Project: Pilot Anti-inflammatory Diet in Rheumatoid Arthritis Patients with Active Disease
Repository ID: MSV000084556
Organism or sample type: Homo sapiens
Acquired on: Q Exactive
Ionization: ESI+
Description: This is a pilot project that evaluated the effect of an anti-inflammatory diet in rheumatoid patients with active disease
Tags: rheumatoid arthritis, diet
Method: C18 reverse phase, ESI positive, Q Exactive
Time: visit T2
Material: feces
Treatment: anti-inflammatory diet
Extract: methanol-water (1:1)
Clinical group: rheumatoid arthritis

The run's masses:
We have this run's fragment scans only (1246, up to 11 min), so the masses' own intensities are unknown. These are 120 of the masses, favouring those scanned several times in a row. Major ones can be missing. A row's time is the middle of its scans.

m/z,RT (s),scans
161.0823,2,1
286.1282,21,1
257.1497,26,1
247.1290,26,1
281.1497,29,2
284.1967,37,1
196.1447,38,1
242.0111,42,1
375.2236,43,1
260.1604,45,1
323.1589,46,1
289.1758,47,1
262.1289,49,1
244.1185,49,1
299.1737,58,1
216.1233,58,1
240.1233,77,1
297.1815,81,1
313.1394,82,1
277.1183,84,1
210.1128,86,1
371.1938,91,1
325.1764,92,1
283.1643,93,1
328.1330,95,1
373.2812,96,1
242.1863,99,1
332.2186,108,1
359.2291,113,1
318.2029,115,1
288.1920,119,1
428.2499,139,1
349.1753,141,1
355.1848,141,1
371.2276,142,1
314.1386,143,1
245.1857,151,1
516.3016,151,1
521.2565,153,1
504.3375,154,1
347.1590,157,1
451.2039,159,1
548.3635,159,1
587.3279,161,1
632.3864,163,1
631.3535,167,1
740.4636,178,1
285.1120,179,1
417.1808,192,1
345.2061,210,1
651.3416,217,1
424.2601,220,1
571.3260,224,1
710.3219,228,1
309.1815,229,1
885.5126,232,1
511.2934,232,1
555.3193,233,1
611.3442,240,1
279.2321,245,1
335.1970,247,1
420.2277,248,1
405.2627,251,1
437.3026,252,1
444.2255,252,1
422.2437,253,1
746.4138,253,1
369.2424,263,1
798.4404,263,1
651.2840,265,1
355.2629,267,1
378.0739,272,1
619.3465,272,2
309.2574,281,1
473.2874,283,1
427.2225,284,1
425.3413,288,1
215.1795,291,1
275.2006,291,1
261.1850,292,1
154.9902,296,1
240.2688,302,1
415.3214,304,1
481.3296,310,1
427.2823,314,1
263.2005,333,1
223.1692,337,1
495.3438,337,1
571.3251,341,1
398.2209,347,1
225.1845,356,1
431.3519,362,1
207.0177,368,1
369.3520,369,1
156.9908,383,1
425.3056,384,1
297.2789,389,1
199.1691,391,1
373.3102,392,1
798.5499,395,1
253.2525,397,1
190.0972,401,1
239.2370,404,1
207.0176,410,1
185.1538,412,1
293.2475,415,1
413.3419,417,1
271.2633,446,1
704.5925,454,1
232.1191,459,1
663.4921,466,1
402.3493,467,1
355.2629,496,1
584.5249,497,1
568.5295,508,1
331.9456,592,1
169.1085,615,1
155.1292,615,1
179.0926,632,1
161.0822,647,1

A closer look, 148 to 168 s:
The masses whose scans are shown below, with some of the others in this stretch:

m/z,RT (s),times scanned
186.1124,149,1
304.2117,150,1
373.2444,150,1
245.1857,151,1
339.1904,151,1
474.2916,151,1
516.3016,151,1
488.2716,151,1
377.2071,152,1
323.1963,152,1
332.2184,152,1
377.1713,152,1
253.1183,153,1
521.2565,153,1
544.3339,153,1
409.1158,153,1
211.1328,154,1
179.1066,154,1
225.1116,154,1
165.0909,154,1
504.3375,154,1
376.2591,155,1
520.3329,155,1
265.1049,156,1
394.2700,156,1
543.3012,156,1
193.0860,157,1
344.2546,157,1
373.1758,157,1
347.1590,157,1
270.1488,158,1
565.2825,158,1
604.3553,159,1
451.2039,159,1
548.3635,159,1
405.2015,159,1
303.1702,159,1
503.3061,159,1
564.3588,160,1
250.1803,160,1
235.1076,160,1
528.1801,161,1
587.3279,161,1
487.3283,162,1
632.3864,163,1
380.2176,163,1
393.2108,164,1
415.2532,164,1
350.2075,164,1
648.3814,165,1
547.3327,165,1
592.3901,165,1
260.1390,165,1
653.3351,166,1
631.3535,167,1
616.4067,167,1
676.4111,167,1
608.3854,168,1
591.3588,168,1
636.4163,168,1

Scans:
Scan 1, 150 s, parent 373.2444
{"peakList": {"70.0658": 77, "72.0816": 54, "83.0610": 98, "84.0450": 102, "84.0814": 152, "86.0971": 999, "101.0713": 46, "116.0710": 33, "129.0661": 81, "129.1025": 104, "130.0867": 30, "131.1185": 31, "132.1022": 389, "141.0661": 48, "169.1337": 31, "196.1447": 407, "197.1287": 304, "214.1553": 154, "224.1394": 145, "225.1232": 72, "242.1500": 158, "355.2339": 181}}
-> C17H33N4O5+; most likely C17H32N4O5 as [M+H]+. No structure assigned. Estimated probability 0.98.
Structure candidates for C17H32N4O5 [M+H]+, most likely first:
Gln-Ile-Leu, CCC(C)C(NC(=O)C(N)CCC(N)=O)C(=O)NC(CC(C)C)C(=O)O 0.08
Gln-Leu-Ile, CCC(C)C(NC(=O)C(CC(C)C)NC(=O)C(N)CCC(N)=O)C(=O)O 0.05
Gln-Leu-Leu, CC(C)CC(NC(=O)C(CC(C)C)NC(=O)C(N)CCC(N)=O)C(=O)O 0.05
something else 0.82
Peaks:
70.0658 = C4H8N+
72.0816 = C4H10N+
83.0610 = C4H7N2+
84.0450 = C4H6NO+
84.0814 = C5H10N+
86.0971 = C5H12N+
101.0713 = C4H9N2O+
129.0661 = C5H9N2O2+
129.1025 = C6H13N2O+
132.1022 = C6H14NO2+
141.0661 = C6H9N2O2+
196.1447 = C10H18N3O+
197.1287 = C10H17N2O2+
214.1553 = C10H20N3O2+
224.1394 = C11H18N3O2+
225.1232 = C11H17N2O3+
242.1500 = C11H20N3O3+
355.2339 = C17H31N4O4+ loss of H2O

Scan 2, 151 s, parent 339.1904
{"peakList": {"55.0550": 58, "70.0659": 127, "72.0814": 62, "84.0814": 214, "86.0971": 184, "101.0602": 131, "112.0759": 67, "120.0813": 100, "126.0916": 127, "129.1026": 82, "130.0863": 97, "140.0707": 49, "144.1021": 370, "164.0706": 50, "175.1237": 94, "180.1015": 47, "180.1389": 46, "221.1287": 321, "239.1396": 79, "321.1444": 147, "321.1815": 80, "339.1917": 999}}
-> Tentative composition C17H27N2O5+. Estimated probability 0.76.
Structure candidates for C17H26N2O5 [M+H]+, most likely first:
O=C(O)C1CCCN1C(=O)C1CCCC(N2CCCC2C(=O)O)C1 0.12
something else 0.88
Peaks:
55.0550 = C4H7+
70.0659 = C4H8N+
72.0814 = C4H10N+
84.0814 = C5H10N+
86.0971 = C5H12N+
101.0602 = C5H9O2+
112.0759 = C6H10NO+
120.0813 = C8H10N+
126.0916 = C7H12NO+
129.1026 = C6H13N2O+
130.0863 = C6H12NO2+
140.0707 = C7H10NO2+
144.1021 = C7H14NO2+
164.0706 = C9H10NO2+
175.1237 = C11H15N2+
180.1015 = C10H14NO2+
180.1389 = C11H18NO+
221.1287 = C12H17N2O2+
239.1396 = C12H19N2O3+
321.1815 = C17H25N2O4+ loss of H2O
339.1917 = C17H27N2O5+ (precursor)

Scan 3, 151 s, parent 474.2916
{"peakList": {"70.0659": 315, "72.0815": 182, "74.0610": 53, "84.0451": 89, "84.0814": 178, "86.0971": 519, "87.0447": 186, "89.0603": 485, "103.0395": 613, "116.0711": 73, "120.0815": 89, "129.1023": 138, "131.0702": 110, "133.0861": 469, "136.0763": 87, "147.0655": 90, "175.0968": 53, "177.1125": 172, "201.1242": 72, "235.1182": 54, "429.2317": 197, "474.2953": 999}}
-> By mass alone: 147.0655 C6H11O4+, 136.0763 C8H10NO+, 133.0861 C6H13O3+, 129.1023 C6H13N2O+, 120.0815 C8H10N+, 116.0711 C5H10NO2+, 103.0395 C4H7O3+, 89.0603 C4H9O2+, 87.0447 C4H7O2+, 86.0971 C5H12N+, 84.0814 C5H10N+, 84.0451 C4H6NO+, 72.0815 C4H10N+, 70.0659 C4H8N+. Commonly read as 133.0861 (polyethylene glycol unit), 89.0603 (polyethylene glycol unit), 86.0971 (leucine or isoleucine immonium), though other structures fit. Ranked ion formulas (unconfirmed): C20H44NO11+ 0.41.

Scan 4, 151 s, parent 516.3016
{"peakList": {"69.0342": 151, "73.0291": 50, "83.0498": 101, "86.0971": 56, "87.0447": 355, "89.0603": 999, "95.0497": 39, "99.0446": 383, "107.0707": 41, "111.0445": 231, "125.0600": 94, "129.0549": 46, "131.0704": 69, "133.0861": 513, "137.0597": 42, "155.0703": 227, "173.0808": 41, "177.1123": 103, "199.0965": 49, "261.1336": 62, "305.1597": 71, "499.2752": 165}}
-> Tentative composition C22H46NO12+. Estimated probability 0.69.
Structure candidates for C22H42O12 [M+NH4]+, most likely first:
OCCOCCOCCOCCOC1COC2C(OCCOCCOCCOCCO)COC12 0.28
O=C(CCCCC(=O)OCCOCCOCCOCCO)OCCOCCOCCOCCO 0.06
OCCOCCOCCOCCOCCOC1COC2C(OCCOCCOCCO)COC12 (in silico) 0.03
something else 0.63
Peaks:
69.0342 = C4H5O+
73.0291 = C3H5O2+
83.0498 = C5H7O+
87.0447 = C4H7O2+
89.0603 = C4H9O2+
99.0446 = C5H7O2+
107.0707 = C4H11O3+
111.0445 = C6H7O2+
125.0600 = C7H9O2+
129.0549 = C6H9O3+
131.0704 = C6H11O3+
133.0861 = C6H13O3+
137.0597 = C8H9O2+
155.0703 = C8H11O3+
173.0808 = C8H13O4+
177.1123 = C8H17O4+
199.0965 = C10H15O4+
261.1336 = C12H21O6+
499.2752 = C22H43O12+ loss of NH3

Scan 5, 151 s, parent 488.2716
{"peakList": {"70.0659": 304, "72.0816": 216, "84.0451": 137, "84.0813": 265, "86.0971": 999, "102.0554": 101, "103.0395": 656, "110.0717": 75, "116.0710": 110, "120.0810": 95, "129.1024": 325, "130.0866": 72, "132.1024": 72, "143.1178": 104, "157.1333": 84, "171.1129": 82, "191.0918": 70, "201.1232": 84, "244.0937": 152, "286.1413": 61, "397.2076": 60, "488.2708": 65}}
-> Tentative composition C20H42NO12+. Estimated probability 0.78. Class: Carboxylic acids and derivatives.
Peaks:
103.0395 = C4H7O3+
191.0918 = C8H15O5+
397.2076 = C17H33O10+ loss of C3H9NO2
488.2708 = C20H42NO12+ (precursor)

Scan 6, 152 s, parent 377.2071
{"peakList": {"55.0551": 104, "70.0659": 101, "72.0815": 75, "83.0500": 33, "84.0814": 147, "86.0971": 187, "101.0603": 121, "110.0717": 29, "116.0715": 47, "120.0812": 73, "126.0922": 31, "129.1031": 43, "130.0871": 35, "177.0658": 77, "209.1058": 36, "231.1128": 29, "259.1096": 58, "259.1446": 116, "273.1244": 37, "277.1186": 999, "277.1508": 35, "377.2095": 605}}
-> Tentative composition C20H29N2O5+. Estimated probability 0.76.
Peaks:
55.0551 = C4H7+
70.0659 = C4H8N+
72.0815 = C4H10N+
84.0814 = C5H10N+
86.0971 = C5H12N+
101.0603 = C5H9O2+
116.0715 = C5H10NO2+
120.0812 = C8H10N+
129.1031 = C6H13N2O+
177.0658 = C9H9N2O2+
259.1446 = C15H19N2O2+
277.1186 = C14H17N2O4+
377.2095 = C20H29N2O5+ (precursor)

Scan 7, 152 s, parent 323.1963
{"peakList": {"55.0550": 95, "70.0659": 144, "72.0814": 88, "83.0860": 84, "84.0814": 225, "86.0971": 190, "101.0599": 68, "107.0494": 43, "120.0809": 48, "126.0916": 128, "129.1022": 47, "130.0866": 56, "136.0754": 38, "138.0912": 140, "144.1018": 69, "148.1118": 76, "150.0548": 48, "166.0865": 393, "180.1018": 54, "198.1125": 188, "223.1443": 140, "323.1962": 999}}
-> Tentative composition C17H27N2O4+. Estimated probability 0.55.
Peaks:
55.0550 = C4H7+
70.0659 = C4H8N+
72.0814 = C4H10N+
83.0860 = C6H11+
84.0814 = C5H10N+
86.0971 = C5H12N+
101.0599 = C5H9O2+
107.0494 = C7H7O+
120.0809 = C8H10N+
126.0916 = C7H12NO+
129.1022 = C6H13N2O+
130.0866 = C6H12NO2+
136.0754 = C8H10NO+
138.0912 = C8H12NO+
144.1018 = C7H14NO2+
148.1118 = C10H14N+
150.0548 = C8H8NO2+
166.0865 = C9H12NO2+
180.1018 = C10H14NO2+
198.1125 = C10H16NO3+
223.1443 = C12H19N2O2+
323.1962 = C17H27N2O4+ (precursor)

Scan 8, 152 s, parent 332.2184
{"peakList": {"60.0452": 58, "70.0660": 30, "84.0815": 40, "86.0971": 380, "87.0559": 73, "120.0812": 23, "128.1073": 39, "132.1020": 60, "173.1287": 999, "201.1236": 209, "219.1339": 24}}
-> C15H30N3O5+; most likely C15H29N3O5 as [M+H]+. No structure assigned. Estimated probability 0.99. Class: Carboxylic acids and derivatives.
Structure candidates for C15H29N3O5 [M+H]+, most likely first:
Ser-Ile-Ile, CCC(C)C(NC(=O)C(NC(=O)C(N)CO)C(C)CC)C(=O)O 0.16
Ser-Ile-Leu, CCC(C)C(NC(=O)C(N)CO)C(=O)NC(CC(C)C)C(=O)O 0.10
Ser-Leu-Leu, CC(C)CC(NC(=O)C(CC(C)C)NC(=O)C(N)CO)C(=O)O 0.04
Ser-Leu-Ile, CCC(C)C(NC(=O)C(CC(C)C)NC(=O)C(N)CO)C(=O)O 0.04
something else 0.66
Peaks:
60.0452 = C2H6NO+
84.0815 = C5H10N+
86.0971 = C5H12N+
87.0559 = C3H7N2O+
132.1020 = C6H14NO2+
173.1287 = C8H17N2O2+
201.1236 = C9H17N2O3+

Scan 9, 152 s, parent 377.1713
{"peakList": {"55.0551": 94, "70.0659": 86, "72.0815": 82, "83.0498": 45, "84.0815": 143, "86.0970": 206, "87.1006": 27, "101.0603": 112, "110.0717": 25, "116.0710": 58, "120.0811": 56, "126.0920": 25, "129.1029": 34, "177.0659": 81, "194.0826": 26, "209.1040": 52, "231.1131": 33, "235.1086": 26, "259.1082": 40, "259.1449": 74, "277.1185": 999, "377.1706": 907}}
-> By mass alone: 120.0811 C8H10N+, 116.0710 C5H10NO2+, 101.0603 C5H9O2+, 86.0970 C5H12N+, 84.0815 C5H10N+, 72.0815 C4H10N+. Commonly read as 86.0970 (leucine or isoleucine immonium), though other structures fit. Ranked ion formulas (unconfirmed): C19H25N2O6+ 0.22.

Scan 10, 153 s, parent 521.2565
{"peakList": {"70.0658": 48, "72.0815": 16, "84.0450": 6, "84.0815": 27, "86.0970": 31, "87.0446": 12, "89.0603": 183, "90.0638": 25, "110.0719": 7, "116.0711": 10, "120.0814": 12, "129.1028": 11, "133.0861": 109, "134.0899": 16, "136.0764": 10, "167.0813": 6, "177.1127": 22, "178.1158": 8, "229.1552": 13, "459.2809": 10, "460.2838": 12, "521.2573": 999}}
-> By mass alone: 136.0764 C8H10NO+, 133.0861 C6H13O3+, 129.1028 C6H13N2O+, 120.0814 C8H10N+, 116.0711 C5H10NO2+, 89.0603 C4H9O2+, 87.0446 C4H7O2+, 86.0970 C5H12N+, 84.0815 C5H10N+, 72.0815 C4H10N+, 70.0658 C4H8N+. Commonly read as 133.0861 (polyethylene glycol unit), 89.0603 (polyethylene glycol unit), 86.0970 (leucine or isoleucine immonium), though other structures fit.

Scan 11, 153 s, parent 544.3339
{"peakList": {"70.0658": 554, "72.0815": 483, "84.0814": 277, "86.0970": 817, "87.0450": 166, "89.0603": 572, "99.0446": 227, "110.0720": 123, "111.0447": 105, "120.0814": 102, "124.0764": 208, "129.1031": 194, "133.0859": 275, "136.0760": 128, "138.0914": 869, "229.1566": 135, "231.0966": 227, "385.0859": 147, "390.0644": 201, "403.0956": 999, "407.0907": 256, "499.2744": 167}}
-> By mass alone: 138.0914 C8H12NO+, 136.0760 C8H10NO+, 133.0859 C6H13O3+, 129.1031 C6H13N2O+, 124.0764 C7H10NO+, 120.0814 C8H10N+, 111.0447 C6H7O2+, 110.0720 C5H8N3+, 99.0446 C5H7O2+, 89.0603 C4H9O2+, 86.0970 C5H12N+, 84.0814 C5H10N+, 72.0815 C4H10N+, 70.0658 C4H8N+. Commonly read as 133.0859 (polyethylene glycol unit), 89.0603 (polyethylene glycol unit), 86.0970 (leucine or isoleucine immonium), though other structures fit.

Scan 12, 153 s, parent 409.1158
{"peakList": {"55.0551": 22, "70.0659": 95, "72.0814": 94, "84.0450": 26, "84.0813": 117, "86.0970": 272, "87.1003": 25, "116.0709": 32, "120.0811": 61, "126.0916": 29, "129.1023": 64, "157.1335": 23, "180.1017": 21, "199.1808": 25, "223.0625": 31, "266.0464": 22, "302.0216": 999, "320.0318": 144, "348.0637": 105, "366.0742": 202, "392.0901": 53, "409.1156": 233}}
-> Tentative composition C19H22ClN2O6+. A better scan would help confirm this.

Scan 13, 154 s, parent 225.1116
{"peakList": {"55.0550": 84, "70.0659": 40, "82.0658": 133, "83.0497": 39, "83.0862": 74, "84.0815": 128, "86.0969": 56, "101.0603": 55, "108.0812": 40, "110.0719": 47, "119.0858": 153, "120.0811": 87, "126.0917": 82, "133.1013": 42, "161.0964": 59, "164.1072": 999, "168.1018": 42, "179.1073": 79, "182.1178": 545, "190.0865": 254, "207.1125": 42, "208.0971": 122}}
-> By mass alone: 164.1072 C10H14NO+, 120.0811 C8H10N+, 119.0858 C9H11+, 101.0603 C5H9O2+, 86.0969 C5H12N+, 84.0815 C5H10N+, 83.0862 C6H11+, 82.0658 C5H8N+.

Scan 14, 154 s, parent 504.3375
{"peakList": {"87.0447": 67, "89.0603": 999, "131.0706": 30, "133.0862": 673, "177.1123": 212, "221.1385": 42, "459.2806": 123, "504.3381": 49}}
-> Tentatively CCOCCOCCOCCOCCOCCOCCOCCOCCOCCOCCO (C22H46O11, [M+NH4]+). Estimated probability 0.64. Class: Organooxygen compounds.
Structure candidates for C22H46O11 [M+NH4]+, most likely first:
CCOCCOCCOCCOCCOCCOCCOCCOCCOCCOCCO 0.64
OCCOCCOCCOCCOCCCCOCCOCCOCCOCCOCCO 0.03
something else 0.33
Peaks:
87.0447 = C4H7O2+
89.0603 = C4H9O2+
133.0862 = C6H13O3+
177.1123 = C8H17O4+
221.1385 = C10H21O5+
459.2806 = C20H43O11+ loss of C2H7N
504.3381 = C22H50NO11+ (precursor)

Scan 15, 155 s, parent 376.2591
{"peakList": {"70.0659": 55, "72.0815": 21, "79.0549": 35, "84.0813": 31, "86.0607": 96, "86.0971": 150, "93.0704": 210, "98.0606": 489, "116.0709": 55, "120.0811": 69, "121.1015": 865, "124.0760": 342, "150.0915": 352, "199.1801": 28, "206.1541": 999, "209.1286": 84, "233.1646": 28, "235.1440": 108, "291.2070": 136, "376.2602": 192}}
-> Tentative composition C21H34N3O3+. This ion alone may not settle the call. Estimated probability 0.76.
Peaks:
70.0659 = C4H8N+
86.0607 = C4H8NO+
86.0971 = C5H12N+
93.0704 = C7H9+
98.0606 = C5H8NO+
116.0709 = C5H10NO2+
120.0811 = C8H10N+
121.1015 = C9H13+
124.0760 = C7H10NO+
150.0915 = C9H12NO+
206.1541 = C13H20NO+
209.1286 = C11H17N2O2+
235.1440 = C13H19N2O2+
291.2070 = C17H27N2O2+ loss of C4H7NO
376.2602 = C21H34N3O3+ (precursor)

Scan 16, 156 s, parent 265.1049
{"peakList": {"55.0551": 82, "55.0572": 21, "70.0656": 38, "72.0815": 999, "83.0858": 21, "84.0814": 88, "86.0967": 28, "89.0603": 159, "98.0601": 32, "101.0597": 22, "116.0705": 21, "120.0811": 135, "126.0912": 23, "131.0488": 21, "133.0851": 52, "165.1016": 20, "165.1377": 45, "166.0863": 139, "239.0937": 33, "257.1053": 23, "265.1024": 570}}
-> By mass alone: 120.0811 C8H10N+, 89.0603 C4H9O2+, 84.0814 C5H10N+, 72.0815 C4H10N+. Commonly read as 89.0603 (polyethylene glycol unit), though other structures fit.

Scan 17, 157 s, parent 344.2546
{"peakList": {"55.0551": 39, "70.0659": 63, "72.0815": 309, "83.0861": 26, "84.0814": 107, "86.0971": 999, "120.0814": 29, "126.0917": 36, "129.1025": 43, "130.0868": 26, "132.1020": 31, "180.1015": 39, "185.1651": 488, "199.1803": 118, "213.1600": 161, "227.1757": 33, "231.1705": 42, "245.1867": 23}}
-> C17H34N3O4+; most likely C17H33N3O4 as [M+H]+. No structure assigned. Estimated probability 0.97. Class: Polypeptides.
Structure candidates for C17H33N3O4 [M+H]+, most likely first:
Val-Ile-Ile, CCC(C)C(NC(=O)C(NC(=O)C(N)C(C)C)C(C)CC)C(=O)O 0.06
Val-Ile-Leu, CCC(C)C(NC(=O)C(N)C(C)C)C(=O)NC(CC(C)C)C(=O)O 0.04
Val-Leu-Ile, CCC(C)C(NC(=O)C(CC(C)C)NC(=O)C(N)C(C)C)C(=O)O 0.03
something else 0.87
Peaks:
70.0659 = C4H8N+
72.0815 = C4H10N+
84.0814 = C5H10N+
86.0971 = C5H12N+
129.1025 = C6H13N2O+
185.1651 = C10H21N2O+
199.1803 = C11H23N2O+
213.1600 = C11H21N2O2+
231.1705 = C11H23N2O3+

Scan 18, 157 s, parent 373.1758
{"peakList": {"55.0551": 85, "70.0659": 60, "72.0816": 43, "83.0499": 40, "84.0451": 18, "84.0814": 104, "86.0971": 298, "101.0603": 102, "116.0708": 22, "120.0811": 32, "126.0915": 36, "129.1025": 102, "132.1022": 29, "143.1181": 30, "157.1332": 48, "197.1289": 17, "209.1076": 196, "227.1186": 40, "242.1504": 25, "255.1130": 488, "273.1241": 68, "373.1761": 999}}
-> Ranked ion formulas (unconfirmed): C20H25N2O5+ 0.66. The first would be C20H24N2O5 as [M+H]+. Under C20H25N2O5+: assigned product ions: 273.1241 C15H17N2O3+, 255.1130 C15H15N2O2+, 227.1186 C14H15N2O+, 209.1076 C14H13N2+, 157.1332 C8H17N2O+, 143.1181 C7H15N2O+, 132.1022 C6H14NO2+, 129.1025 C6H13N2O+, 126.0915 C7H12NO+, 120.0811 C8H10N+, 116.0708 C5H10NO2+, 101.0603 C5H9O2+, 86.0971 C5H12N+, 84.0814 C5H10N+, 83.0499 C5H7O+, 72.0816 C4H10N+, 70.0659 C4H8N+, 55.0551 C4H7+.

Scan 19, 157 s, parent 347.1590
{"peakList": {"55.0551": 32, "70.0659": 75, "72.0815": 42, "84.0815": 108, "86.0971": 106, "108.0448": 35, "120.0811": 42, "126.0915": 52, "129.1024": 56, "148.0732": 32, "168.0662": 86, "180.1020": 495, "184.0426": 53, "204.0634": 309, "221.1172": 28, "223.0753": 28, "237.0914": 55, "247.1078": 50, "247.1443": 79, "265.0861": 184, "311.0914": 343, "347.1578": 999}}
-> By mass alone: 168.0662 C8H10NO3+, 129.1024 C6H13N2O+, 126.0915 C7H12NO+, 120.0811 C8H10N+, 108.0448 C6H6NO+, 86.0971 C5H12N+, 84.0815 C5H10N+, 72.0815 C4H10N+, 70.0659 C4H8N+. Commonly read as 86.0971 (leucine or isoleucine immonium), 84.0815 (lysine or pipecolate immonium), 70.0659 (proline immonium), though other structures fit.

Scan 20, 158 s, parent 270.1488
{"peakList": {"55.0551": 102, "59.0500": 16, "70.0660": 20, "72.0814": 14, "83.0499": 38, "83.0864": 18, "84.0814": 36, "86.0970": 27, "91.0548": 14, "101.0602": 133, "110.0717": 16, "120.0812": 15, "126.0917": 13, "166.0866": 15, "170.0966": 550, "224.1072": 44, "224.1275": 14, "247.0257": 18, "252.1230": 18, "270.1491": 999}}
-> C17H20NO2+; most likely C17H20NO2 as [M]+. No structure assigned. Estimated probability 0.76.
Structure candidates for C17H20NO2 [M]+, most likely first:
O=C(O)CCCC[n+]1ccc(Cc2ccccc2)cc1 (in silico) 0.09
O=C(O)CCCC[n+]1cccc(Cc2ccccc2)c1 (in silico) 0.08
something else 0.83
Peaks:
55.0551 = C4H7+
83.0499 = C5H7O+
84.0814 = C5H10N+
86.0970 = C5H12N+
101.0602 = C5H9O2+
170.0966 = C12H12N+
224.1072 = C15H14NO+ loss of C2H6O
270.1491 = C17H20NO2+ (precursor)

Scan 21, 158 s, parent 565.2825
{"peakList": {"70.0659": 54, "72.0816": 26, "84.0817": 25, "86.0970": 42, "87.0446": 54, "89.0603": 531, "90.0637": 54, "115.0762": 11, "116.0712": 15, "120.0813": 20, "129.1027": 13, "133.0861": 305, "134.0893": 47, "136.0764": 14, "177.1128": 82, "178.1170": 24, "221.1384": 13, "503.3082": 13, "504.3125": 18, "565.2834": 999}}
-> By mass alone: 133.0861 C6H13O3+, 89.0603 C4H9O2+, 87.0446 C4H7O2+, 86.0970 C5H12N+, 70.0659 C4H8N+. Commonly read as 133.0861 (polyethylene glycol unit), 89.0603 (polyethylene glycol unit), though other structures fit.

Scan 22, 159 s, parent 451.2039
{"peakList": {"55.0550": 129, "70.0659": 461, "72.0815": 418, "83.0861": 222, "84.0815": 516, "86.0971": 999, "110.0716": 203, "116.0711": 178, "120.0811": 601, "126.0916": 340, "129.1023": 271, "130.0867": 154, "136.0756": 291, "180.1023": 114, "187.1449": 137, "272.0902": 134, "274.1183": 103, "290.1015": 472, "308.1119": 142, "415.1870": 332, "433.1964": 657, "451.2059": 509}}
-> By mass alone: 130.0867 C6H12NO2+, 129.1023 C6H13N2O+, 126.0916 C7H12NO+, 120.0811 C8H10N+, 116.0711 C5H10NO2+, 110.0716 C5H8N3+, 86.0971 C5H12N+, 84.0815 C5H10N+, 83.0861 C6H11+, 72.0815 C4H10N+, 70.0659 C4H8N+. Commonly read as 120.0811 (phenylalanine immonium), 110.0716 (histidine immonium), 86.0971 (leucine or isoleucine immonium), though other structures fit.

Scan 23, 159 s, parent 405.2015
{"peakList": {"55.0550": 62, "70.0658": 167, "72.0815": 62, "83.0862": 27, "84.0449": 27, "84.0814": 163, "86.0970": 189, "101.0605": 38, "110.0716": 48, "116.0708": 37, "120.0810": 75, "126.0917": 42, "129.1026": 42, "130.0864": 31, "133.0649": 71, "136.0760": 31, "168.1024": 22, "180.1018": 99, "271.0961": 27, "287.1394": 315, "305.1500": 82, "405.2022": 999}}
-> Tentative composition C21H29N2O6+. A better scan would help confirm this. Estimated probability 0.61.
Peaks:
55.0550 = C4H7+
70.0658 = C4H8N+
72.0815 = C4H10N+
83.0862 = C6H11+
84.0449 = C4H6NO+
84.0814 = C5H10N+
86.0970 = C5H12N+
101.0605 = C5H9O2+
116.0708 = C5H10NO2+
120.0810 = C8H10N+
126.0917 = C7H12NO+
129.1026 = C6H13N2O+
130.0864 = C6H12NO2+
133.0649 = C9H9O+
136.0760 = C8H10NO+
168.1024 = C9H14NO2+
180.1018 = C10H14NO2+
287.1394 = C16H19N2O3+
305.1500 = C16H21N2O4+
405.2022 = C21H29N2O6+ (precursor)

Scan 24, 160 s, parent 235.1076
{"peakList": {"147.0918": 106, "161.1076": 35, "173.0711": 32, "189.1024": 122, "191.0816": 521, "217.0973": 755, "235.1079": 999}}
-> Tentatively 4-(2-hydroxyethyl)-6,7-dimethyl-1H-quinoxaline-2,3-dione, Cc1cc2[nH]c(=O)c(=O)n(CCO)c2cc1C (C12H14N2O3, [M+H]+). Estimated probability 0.56.
Structure candidates for C12H14N2O3 [M+H]+, most likely first:
4-(2-hydroxyethyl)-6,7-dimethyl-1H-quinoxaline-2,3-dione, Cc1cc2[nH]c(=O)c(=O)n(CCO)c2cc1C 0.56
something else 0.44
Peaks:
147.0918 = C9H11N2+ loss of C3H4O3
161.1076 = C10H13N2+ loss of C2H2O3
173.0711 = C10H9N2O+ loss of C2H6O2
189.1024 = C11H13N2O+ loss of CH2O2
191.0816 = C10H11N2O2+ loss of C2H4O
217.0973 = C12H13N2O2+ loss of H2O
235.1079 = C12H15N2O3+ (precursor)

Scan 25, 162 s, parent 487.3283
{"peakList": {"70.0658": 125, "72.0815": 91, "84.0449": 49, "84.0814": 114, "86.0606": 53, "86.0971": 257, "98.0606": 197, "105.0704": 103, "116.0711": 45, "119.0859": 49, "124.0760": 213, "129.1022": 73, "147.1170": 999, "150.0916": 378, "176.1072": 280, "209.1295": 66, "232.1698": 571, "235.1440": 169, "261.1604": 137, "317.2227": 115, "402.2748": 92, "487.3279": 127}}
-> Tentative composition C27H43N4O4+. Estimated probability 0.53.
Peaks:
70.0658 = C4H8N+
72.0815 = C4H10N+
84.0449 = C4H6NO+
84.0814 = C5H10N+
86.0606 = C4H8NO+
86.0971 = C5H12N+
98.0606 = C5H8NO+
105.0704 = C8H9+
116.0711 = C5H10NO2+
119.0859 = C9H11+
124.0760 = C7H10NO+
129.1022 = C6H13N2O+
147.1170 = C11H15+
150.0916 = C9H12NO+
176.1072 = C11H14NO+
209.1295 = C11H17N2O2+
232.1698 = C15H22NO+
235.1440 = C13H19N2O2+
261.1604 = C15H21N2O2+
317.2227 = C19H29N2O2+
402.2748 = C23H36N3O3+ loss of C4H7NO
487.3279 = C27H43N4O4+ (precursor)

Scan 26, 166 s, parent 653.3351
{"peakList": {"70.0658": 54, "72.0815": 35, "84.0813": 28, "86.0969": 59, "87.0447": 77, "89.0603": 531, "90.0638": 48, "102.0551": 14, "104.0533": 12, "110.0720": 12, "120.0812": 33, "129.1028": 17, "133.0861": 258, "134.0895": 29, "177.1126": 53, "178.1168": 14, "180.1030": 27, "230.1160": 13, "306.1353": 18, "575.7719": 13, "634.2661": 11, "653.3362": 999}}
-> By mass alone: 133.0861 C6H13O3+, 120.0812 C8H10N+, 89.0603 C4H9O2+, 87.0447 C4H7O2+, 86.0969 C5H12N+, 84.0813 C5H10N+, 72.0815 C4H10N+, 70.0658 C4H8N+. Commonly read as 133.0861 (polyethylene glycol unit), 89.0603 (polyethylene glycol unit), though other structures fit.

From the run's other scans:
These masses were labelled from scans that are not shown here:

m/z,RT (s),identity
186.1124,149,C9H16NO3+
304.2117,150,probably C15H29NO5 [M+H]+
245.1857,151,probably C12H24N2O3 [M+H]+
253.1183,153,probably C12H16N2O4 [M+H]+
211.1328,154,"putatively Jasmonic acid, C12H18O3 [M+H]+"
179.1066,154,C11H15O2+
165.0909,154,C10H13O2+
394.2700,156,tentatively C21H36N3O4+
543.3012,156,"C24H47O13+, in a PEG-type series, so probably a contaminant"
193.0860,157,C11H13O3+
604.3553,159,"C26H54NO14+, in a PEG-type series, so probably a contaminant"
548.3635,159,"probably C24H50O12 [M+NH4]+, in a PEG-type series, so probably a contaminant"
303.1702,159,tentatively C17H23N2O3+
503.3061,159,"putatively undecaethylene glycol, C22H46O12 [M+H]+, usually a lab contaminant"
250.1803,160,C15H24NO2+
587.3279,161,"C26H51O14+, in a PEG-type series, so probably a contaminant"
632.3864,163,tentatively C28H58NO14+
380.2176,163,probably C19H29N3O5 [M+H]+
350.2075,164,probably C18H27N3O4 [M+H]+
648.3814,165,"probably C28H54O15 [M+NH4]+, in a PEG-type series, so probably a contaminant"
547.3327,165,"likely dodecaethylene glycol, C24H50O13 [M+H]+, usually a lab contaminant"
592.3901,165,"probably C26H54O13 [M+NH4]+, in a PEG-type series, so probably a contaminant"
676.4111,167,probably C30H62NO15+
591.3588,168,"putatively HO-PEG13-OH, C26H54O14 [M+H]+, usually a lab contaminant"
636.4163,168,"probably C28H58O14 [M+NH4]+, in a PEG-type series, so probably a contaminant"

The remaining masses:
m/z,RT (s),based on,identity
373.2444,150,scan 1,probably C17H32N4O5 [M+H]+
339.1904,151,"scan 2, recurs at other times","tentatively C17H27N2O5+ (perhaps background, or a peak's tail)"
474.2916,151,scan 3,no label
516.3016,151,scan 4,"tentatively C22H46NO12+, in a PEG-type series, so probably a contaminant"
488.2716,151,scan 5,tentatively C20H42NO12+
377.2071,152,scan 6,tentatively C20H29N2O5+
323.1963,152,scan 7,tentatively C17H27N2O4+
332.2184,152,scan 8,probably C15H29N3O5 [M+H]+
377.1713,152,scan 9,no label
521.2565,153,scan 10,no label
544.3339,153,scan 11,no label
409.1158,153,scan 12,tentatively C19H22ClN2O6+
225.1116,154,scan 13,no label
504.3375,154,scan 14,"tentatively CCOCCOCCOCCOCCOCCOCCOCCOCCOCCOCCO, C22H46O11 [M+NH4]+, usually a lab contaminant"
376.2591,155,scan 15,tentatively C21H34N3O3+
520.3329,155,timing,"probably [M+NH4]+ of the molecule that gives 503.3061 (putatively undecaethylene glycol), usually a lab contaminant"
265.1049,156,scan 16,no label
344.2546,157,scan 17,probably C17H33N3O4 [M+H]+
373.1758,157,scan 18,no label
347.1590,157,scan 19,no label
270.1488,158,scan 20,probably C17H20NO2 [M]+
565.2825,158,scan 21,no label
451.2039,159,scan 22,no label
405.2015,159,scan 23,tentatively C21H29N2O6+
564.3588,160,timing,"probably [M+NH4]+ of the molecule that gives 547.3327 (likely dodecaethylene glycol), usually a lab contaminant"
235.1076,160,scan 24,"tentatively 4-(2-hydroxyethyl)-6,7-dimethyl-1H-quinoxaline-2,3-dione, C12H14N2O3 [M+H]+"
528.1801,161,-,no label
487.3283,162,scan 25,tentatively C27H43N4O4+
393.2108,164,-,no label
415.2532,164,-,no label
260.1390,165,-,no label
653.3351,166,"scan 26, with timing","probably [M+Na]+ of the molecule that gives 648.3814 (C28H54O15), in a PEG-type series, so probably a contaminant"
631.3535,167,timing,"probably [M+H]+ of the molecule that gives 648.3814 (C28H54O15), in a PEG-type series, so probably a contaminant"
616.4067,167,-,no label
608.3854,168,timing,"probably [M+NH4]+ of the molecule that gives 591.3588 (putatively HO-PEG13-OH), usually a lab contaminant"

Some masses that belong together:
- At 159 s, 2 masses probably come from one molecule, putatively undecaethylene glycol (C22H46O12), usually a lab contaminant: 503.3061 [M+H]+ and 520.3329 [M+NH4]+.
- At 165 s, 3 masses probably come from one molecule, C28H54O15, in a PEG-type series, so probably a contaminant: 648.3814 [M+NH4]+, 631.3535 [M+H]+ and 653.3351 [M+Na]+.
- At 165 s, 2 masses probably come from one molecule, likely dodecaethylene glycol (C24H50O13), usually a lab contaminant: 547.3327 [M+H]+ and 564.3588 [M+NH4]+.
- At 168 s, 2 masses probably come from one molecule, putatively HO-PEG13-OH (C26H54O14), usually a lab contaminant: 591.3588 [M+H]+ and 608.3854 [M+NH4]+.